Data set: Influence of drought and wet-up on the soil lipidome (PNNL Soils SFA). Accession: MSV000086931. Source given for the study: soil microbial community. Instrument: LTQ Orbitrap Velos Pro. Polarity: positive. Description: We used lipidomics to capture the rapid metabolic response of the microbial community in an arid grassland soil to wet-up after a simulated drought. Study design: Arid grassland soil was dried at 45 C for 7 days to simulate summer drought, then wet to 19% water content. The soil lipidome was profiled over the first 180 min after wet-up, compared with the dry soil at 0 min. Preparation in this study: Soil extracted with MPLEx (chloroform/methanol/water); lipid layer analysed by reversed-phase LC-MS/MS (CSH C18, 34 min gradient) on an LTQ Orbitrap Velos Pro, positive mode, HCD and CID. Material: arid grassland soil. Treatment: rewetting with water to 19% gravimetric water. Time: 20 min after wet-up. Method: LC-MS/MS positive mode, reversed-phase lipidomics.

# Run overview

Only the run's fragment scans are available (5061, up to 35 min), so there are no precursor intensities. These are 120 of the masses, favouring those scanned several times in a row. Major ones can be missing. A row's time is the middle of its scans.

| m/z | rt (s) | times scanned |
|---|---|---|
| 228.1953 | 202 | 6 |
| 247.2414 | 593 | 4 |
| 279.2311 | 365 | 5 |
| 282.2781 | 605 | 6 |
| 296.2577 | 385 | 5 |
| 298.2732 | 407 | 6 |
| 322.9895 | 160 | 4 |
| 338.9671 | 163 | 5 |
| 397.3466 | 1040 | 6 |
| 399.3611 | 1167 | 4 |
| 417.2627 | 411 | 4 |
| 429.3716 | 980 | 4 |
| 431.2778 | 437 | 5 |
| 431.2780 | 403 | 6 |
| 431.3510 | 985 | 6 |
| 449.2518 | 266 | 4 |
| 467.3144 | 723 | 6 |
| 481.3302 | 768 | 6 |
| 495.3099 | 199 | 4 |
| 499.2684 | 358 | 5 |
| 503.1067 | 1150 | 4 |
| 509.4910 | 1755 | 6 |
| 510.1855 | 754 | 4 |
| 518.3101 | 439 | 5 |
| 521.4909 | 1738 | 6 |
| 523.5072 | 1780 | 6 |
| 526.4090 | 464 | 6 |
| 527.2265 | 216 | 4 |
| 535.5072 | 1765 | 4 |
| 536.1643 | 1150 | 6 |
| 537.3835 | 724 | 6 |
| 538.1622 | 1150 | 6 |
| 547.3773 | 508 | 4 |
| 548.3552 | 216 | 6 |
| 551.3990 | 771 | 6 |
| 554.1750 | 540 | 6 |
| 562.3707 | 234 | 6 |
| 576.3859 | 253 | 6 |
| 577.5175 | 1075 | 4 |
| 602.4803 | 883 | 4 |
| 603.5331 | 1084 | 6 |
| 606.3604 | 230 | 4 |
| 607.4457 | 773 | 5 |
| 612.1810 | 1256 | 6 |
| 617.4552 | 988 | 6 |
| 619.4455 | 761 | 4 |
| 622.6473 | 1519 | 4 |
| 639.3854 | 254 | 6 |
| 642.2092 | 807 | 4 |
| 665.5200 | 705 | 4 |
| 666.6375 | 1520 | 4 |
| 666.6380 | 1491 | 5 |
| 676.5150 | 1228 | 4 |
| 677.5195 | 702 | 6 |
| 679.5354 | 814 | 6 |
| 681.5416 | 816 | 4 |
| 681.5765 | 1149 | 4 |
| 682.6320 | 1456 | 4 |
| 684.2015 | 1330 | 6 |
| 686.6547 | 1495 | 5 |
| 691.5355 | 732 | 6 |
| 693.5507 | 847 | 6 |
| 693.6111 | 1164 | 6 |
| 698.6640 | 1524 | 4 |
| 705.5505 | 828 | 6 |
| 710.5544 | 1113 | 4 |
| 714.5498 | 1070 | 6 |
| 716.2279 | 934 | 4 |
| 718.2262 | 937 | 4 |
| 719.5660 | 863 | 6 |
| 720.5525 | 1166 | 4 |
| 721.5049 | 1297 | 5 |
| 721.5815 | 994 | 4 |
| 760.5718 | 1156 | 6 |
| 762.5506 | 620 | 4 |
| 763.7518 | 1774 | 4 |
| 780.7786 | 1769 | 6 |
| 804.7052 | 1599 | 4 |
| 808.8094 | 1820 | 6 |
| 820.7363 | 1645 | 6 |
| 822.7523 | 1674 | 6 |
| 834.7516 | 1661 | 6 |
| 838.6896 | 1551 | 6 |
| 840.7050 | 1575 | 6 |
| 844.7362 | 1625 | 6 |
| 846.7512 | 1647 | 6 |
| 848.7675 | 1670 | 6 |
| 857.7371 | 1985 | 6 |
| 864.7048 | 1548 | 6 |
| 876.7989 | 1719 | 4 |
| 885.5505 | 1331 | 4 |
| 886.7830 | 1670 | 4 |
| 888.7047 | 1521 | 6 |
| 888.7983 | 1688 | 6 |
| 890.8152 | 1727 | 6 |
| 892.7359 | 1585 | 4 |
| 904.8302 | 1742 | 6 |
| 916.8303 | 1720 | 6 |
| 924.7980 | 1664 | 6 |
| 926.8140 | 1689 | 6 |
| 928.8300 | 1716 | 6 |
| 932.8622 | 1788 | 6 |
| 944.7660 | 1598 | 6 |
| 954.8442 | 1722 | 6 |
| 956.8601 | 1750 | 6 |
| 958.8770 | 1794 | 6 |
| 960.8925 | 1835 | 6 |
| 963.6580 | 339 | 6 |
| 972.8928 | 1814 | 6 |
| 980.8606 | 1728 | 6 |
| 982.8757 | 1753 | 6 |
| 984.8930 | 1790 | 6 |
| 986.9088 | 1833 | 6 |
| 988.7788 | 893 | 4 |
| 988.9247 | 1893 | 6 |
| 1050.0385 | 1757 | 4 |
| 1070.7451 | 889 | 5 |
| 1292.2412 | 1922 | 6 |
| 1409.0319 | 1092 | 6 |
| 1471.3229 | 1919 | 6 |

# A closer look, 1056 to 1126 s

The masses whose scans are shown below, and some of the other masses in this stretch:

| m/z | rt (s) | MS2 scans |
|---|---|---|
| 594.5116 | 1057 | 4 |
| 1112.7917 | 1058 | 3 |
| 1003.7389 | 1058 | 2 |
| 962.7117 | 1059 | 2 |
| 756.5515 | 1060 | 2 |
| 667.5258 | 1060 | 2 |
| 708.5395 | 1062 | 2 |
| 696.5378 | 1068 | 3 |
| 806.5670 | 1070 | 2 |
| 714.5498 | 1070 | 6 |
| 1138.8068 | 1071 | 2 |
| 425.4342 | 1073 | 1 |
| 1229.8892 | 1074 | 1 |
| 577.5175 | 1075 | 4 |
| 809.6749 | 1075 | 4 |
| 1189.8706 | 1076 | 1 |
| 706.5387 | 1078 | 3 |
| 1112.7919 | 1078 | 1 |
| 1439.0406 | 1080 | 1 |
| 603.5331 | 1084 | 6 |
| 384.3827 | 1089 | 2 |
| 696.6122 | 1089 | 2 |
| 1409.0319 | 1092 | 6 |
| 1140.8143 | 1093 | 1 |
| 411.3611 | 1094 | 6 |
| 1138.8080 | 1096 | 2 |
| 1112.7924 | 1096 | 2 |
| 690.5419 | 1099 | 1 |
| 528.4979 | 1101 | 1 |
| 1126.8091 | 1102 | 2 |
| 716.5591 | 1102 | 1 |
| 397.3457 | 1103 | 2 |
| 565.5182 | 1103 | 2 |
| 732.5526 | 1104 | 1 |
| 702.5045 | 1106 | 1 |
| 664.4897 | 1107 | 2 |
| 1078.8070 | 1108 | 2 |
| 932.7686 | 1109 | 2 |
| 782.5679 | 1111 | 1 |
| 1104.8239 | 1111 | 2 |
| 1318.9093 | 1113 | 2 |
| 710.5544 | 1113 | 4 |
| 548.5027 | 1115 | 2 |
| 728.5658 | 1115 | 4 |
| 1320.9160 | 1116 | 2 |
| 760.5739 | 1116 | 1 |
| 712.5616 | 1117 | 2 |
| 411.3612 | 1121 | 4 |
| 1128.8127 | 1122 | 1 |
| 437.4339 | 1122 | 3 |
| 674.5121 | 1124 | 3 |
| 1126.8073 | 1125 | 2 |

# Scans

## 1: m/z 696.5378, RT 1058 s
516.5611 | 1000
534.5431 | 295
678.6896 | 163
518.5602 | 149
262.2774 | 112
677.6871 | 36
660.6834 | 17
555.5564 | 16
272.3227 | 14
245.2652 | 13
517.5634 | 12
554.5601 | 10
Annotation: Likely inorganic or metal-containing ion.

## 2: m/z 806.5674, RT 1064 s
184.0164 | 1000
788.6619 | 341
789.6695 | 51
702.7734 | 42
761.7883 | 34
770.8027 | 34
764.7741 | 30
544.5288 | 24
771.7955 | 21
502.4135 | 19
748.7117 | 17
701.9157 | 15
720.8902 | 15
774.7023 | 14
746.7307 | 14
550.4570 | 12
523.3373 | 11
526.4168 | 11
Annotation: Best ion formula, uncertain: C46H81NO8P+. This scan alone may not settle the call.

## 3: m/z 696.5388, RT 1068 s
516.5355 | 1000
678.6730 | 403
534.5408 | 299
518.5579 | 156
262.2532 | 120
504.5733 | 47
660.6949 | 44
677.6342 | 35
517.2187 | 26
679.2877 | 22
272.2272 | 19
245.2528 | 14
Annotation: Best ion formula, uncertain: C40H74NO8+. This scan alone may not settle the call.

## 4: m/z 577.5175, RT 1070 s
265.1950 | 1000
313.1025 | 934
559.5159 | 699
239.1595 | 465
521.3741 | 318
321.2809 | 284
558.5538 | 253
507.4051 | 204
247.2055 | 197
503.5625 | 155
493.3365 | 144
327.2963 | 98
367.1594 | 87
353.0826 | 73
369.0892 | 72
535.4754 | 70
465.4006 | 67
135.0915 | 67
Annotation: Assigned ions: 265.1950 C20H25+, 247.2055 C17H27O+. Best ion formula, uncertain: C37H69O4+.

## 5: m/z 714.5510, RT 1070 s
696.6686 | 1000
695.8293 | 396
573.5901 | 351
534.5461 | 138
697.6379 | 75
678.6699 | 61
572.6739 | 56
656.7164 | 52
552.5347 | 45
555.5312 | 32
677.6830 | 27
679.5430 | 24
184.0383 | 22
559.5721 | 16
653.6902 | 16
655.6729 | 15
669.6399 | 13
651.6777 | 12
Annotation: Best ion formula, uncertain: C40H76NO9+. This scan alone may not settle the call. Some main peaks are unassigned, so the spectrum may be mixed.

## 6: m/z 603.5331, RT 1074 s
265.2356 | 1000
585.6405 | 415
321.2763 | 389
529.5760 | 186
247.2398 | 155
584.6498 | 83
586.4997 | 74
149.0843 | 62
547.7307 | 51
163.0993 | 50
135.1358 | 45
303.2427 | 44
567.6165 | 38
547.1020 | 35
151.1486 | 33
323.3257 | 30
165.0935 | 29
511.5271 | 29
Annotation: Best ion formula, uncertain: C39H71O4+.

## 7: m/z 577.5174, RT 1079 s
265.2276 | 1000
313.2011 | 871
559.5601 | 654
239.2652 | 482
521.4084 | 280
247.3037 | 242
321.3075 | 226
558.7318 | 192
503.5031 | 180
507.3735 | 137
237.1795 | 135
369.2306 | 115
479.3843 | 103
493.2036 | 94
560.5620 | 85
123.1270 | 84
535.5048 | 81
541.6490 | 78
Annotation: Ion formula C37H69O4+; adduct and structure open. This scan alone may not settle the call. Some main peaks are unassigned, so the spectrum may be mixed.

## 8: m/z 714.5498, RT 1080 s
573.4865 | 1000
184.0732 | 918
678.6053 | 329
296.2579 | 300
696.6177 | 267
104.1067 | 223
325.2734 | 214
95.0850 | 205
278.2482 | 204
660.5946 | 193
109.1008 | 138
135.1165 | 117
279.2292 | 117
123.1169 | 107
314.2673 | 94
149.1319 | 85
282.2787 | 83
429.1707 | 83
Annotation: Fragments with one fitting formula: 135.1165 C10H15+, 123.1169 C9H15+, 109.1008 C8H13+, 104.1067 C5H14NO+, 95.0850 C7H11+. No formula scored well. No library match.

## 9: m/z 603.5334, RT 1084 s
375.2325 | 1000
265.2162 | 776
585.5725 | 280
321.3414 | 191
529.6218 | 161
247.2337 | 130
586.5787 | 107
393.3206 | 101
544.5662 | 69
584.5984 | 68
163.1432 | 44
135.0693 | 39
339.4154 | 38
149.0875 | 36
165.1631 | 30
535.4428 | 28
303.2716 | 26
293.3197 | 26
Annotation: Best ion formula, uncertain: C39H71O4+. Some main peaks are unassigned, so the spectrum may be mixed.

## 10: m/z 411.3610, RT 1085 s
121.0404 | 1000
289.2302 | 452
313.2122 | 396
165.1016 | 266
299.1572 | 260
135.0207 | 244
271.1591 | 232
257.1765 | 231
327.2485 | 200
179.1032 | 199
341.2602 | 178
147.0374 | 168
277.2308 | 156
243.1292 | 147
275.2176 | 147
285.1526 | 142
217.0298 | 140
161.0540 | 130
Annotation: Ion formula C29H47O+; adduct and structure open. This scan alone may not settle the call. Some main peaks are unassigned, so the spectrum may be mixed.

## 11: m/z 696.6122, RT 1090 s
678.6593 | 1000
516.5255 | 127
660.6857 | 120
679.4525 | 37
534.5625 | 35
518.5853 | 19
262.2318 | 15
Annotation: Ion formula C42H82NO6+; adduct and structure open. This scan alone may not settle the call. Some main peaks are unassigned, so the spectrum may be mixed.

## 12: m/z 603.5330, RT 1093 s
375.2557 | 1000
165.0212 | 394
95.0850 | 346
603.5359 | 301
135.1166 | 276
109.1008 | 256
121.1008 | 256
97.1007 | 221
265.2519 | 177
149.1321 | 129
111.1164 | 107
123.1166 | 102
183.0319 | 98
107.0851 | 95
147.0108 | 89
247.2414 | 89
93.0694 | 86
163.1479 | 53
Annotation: Best ion formula, uncertain: C39H71O4+.

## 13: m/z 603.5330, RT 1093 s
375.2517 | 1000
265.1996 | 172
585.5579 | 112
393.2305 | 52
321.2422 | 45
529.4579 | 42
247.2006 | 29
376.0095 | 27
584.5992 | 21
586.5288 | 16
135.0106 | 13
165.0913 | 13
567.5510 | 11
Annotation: Best ion formula, uncertain: C39H71O4+. This scan alone may not settle the call. Some main peaks are unassigned, so the spectrum may be mixed.

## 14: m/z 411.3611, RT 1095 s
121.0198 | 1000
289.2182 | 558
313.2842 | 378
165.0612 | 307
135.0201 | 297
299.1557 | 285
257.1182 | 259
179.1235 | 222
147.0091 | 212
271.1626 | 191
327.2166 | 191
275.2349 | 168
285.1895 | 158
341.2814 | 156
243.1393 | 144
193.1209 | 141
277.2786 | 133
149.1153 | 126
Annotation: Ion formula C29H47O+; adduct and structure open. This scan alone may not settle the call. Some main peaks are unassigned, so the spectrum may be mixed.

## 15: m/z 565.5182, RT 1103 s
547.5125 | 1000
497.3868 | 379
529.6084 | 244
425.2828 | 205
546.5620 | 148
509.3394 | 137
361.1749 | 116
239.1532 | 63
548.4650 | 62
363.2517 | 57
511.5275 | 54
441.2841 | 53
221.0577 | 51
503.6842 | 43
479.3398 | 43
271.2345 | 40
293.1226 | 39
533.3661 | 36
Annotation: Ion formula C36H69O4+; adduct and structure open. This scan alone may not settle the call.

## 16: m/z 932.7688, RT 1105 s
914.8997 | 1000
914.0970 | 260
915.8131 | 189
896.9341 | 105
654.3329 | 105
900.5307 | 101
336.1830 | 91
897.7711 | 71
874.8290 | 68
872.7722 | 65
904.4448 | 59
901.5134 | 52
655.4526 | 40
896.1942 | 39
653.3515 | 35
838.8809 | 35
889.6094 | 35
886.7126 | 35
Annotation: Best ion formula, uncertain: C60H102NO6+. Some main peaks are unassigned, so the spectrum may be mixed.

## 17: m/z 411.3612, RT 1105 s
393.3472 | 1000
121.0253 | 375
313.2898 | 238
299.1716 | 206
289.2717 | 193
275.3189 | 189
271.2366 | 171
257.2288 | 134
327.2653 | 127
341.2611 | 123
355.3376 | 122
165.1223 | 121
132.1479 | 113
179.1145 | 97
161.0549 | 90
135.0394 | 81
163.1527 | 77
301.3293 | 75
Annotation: Best ion formula, uncertain: C29H47O+.

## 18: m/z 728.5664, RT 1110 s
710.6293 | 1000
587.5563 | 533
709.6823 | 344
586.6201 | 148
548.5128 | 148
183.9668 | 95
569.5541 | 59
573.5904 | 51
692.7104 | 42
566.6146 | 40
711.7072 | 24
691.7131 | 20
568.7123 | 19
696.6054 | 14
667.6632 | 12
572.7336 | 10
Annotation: Best ion formula, uncertain: C41H78NO9+. This scan alone may not settle the call. Some main peaks are unassigned, so the spectrum may be mixed.

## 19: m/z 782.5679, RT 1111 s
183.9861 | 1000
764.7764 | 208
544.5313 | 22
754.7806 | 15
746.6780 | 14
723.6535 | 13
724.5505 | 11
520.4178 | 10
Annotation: Best ion formula, uncertain: C44H81NO8P+. This scan alone may not settle the call.

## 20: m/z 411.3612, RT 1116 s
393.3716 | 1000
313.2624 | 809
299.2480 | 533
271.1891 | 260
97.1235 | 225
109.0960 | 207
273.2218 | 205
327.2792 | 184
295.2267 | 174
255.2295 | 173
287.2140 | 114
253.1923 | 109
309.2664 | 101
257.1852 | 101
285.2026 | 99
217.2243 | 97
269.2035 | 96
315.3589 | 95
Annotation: Ion formula C29H47O+; adduct and structure open. This scan alone may not settle the call. Some main peaks are unassigned, so the spectrum may be mixed.

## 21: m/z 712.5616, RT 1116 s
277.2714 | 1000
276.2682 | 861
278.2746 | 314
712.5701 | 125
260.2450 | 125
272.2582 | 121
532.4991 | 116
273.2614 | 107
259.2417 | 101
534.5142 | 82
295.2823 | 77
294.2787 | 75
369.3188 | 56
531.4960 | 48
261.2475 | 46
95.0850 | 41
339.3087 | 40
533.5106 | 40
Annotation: Losses from the precursor: C6H12O6 to 532.4991. Ion formula C41H76NO8+; adduct and structure open. What was isolated is the M+2 isotope of that ion.

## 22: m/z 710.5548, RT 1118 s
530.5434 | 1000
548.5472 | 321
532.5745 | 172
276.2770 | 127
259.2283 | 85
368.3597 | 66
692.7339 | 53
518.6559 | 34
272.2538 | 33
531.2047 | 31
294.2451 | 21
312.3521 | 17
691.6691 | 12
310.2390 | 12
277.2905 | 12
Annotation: Ion formula C41H76NO8+; adduct and structure open. This scan alone may not settle the call.

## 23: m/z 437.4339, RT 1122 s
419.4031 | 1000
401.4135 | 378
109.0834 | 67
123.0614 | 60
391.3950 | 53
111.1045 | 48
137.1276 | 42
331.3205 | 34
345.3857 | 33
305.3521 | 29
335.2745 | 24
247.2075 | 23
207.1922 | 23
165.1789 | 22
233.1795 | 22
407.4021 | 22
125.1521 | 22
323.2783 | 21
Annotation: Losses from the precursor: 2 H2O to 401.4135. Ion formula C29H57O2+; adduct and structure open. This scan alone may not settle the call.

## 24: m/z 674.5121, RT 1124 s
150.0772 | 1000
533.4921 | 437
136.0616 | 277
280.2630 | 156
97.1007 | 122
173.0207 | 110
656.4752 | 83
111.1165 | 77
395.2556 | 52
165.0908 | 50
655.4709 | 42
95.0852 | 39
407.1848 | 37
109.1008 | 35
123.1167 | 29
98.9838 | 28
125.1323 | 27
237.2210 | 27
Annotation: Losses from the precursor: C2H8NO4P to 533.4921. Assigned product ions: 533.4921 C35H65O3+, 280.2630 C18H34NO+. Best ion formula, uncertain: C37H73NO7P+.

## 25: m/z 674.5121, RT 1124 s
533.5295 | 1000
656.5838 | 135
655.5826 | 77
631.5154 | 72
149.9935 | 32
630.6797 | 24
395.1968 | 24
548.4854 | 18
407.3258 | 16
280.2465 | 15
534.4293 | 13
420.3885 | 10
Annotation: Likely inorganic or metal-containing ion.

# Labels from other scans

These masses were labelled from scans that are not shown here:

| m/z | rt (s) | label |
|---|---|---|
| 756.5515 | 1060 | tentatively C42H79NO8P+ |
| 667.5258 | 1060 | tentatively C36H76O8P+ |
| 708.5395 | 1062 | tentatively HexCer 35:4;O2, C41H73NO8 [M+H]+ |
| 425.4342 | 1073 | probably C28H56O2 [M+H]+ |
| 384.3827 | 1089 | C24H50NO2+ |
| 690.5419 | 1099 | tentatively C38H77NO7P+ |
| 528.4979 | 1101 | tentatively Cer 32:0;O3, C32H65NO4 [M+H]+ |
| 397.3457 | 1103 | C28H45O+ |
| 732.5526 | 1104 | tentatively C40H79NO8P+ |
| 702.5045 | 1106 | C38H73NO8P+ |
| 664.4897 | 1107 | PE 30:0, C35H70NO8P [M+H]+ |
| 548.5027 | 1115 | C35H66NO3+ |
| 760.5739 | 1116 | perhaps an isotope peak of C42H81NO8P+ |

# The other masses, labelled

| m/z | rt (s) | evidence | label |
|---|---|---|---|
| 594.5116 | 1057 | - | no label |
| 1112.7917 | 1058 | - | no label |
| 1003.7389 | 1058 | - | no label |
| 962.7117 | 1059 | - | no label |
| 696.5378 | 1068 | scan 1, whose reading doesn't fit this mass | no label |
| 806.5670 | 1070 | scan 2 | tentatively C46H81NO8P+ |
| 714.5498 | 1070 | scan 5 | tentatively C40H76NO9+ (the spectrum may be mixed) |
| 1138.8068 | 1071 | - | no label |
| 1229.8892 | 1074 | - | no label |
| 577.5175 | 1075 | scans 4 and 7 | tentatively C37H69O4+ |
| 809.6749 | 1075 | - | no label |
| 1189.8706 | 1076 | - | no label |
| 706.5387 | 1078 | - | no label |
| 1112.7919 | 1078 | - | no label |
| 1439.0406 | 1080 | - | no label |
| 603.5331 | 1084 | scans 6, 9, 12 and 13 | tentatively C39H71O4+ |
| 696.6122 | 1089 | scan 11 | probably C42H82NO6+ (the spectrum may be mixed) |
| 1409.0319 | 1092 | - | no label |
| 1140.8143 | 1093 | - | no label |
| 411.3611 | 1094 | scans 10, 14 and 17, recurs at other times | probably C29H47O+ (the spectrum may be mixed) (perhaps background, or a peak's tail) |
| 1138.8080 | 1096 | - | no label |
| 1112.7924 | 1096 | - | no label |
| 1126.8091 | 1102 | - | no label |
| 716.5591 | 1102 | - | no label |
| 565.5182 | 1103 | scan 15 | probably C36H69O4+ |
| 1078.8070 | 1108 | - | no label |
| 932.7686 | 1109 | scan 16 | tentatively C60H102NO6+ (the spectrum may be mixed) |
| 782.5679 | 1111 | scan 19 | tentatively C44H81NO8P+ |
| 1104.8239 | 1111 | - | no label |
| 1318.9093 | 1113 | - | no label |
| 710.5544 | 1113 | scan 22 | probably C41H76NO8+ |
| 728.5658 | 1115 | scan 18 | tentatively C41H78NO9+ (the spectrum may be mixed) |
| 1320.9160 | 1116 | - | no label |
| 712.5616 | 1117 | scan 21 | perhaps an isotope peak of C41H76NO8+ |
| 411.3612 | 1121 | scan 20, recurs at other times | probably C29H47O+ (the spectrum may be mixed) (perhaps background, or a peak's tail) |
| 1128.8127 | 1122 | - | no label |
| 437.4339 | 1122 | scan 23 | probably C29H57O2+ |
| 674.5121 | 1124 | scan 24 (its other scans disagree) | tentatively C37H73NO7P+ |
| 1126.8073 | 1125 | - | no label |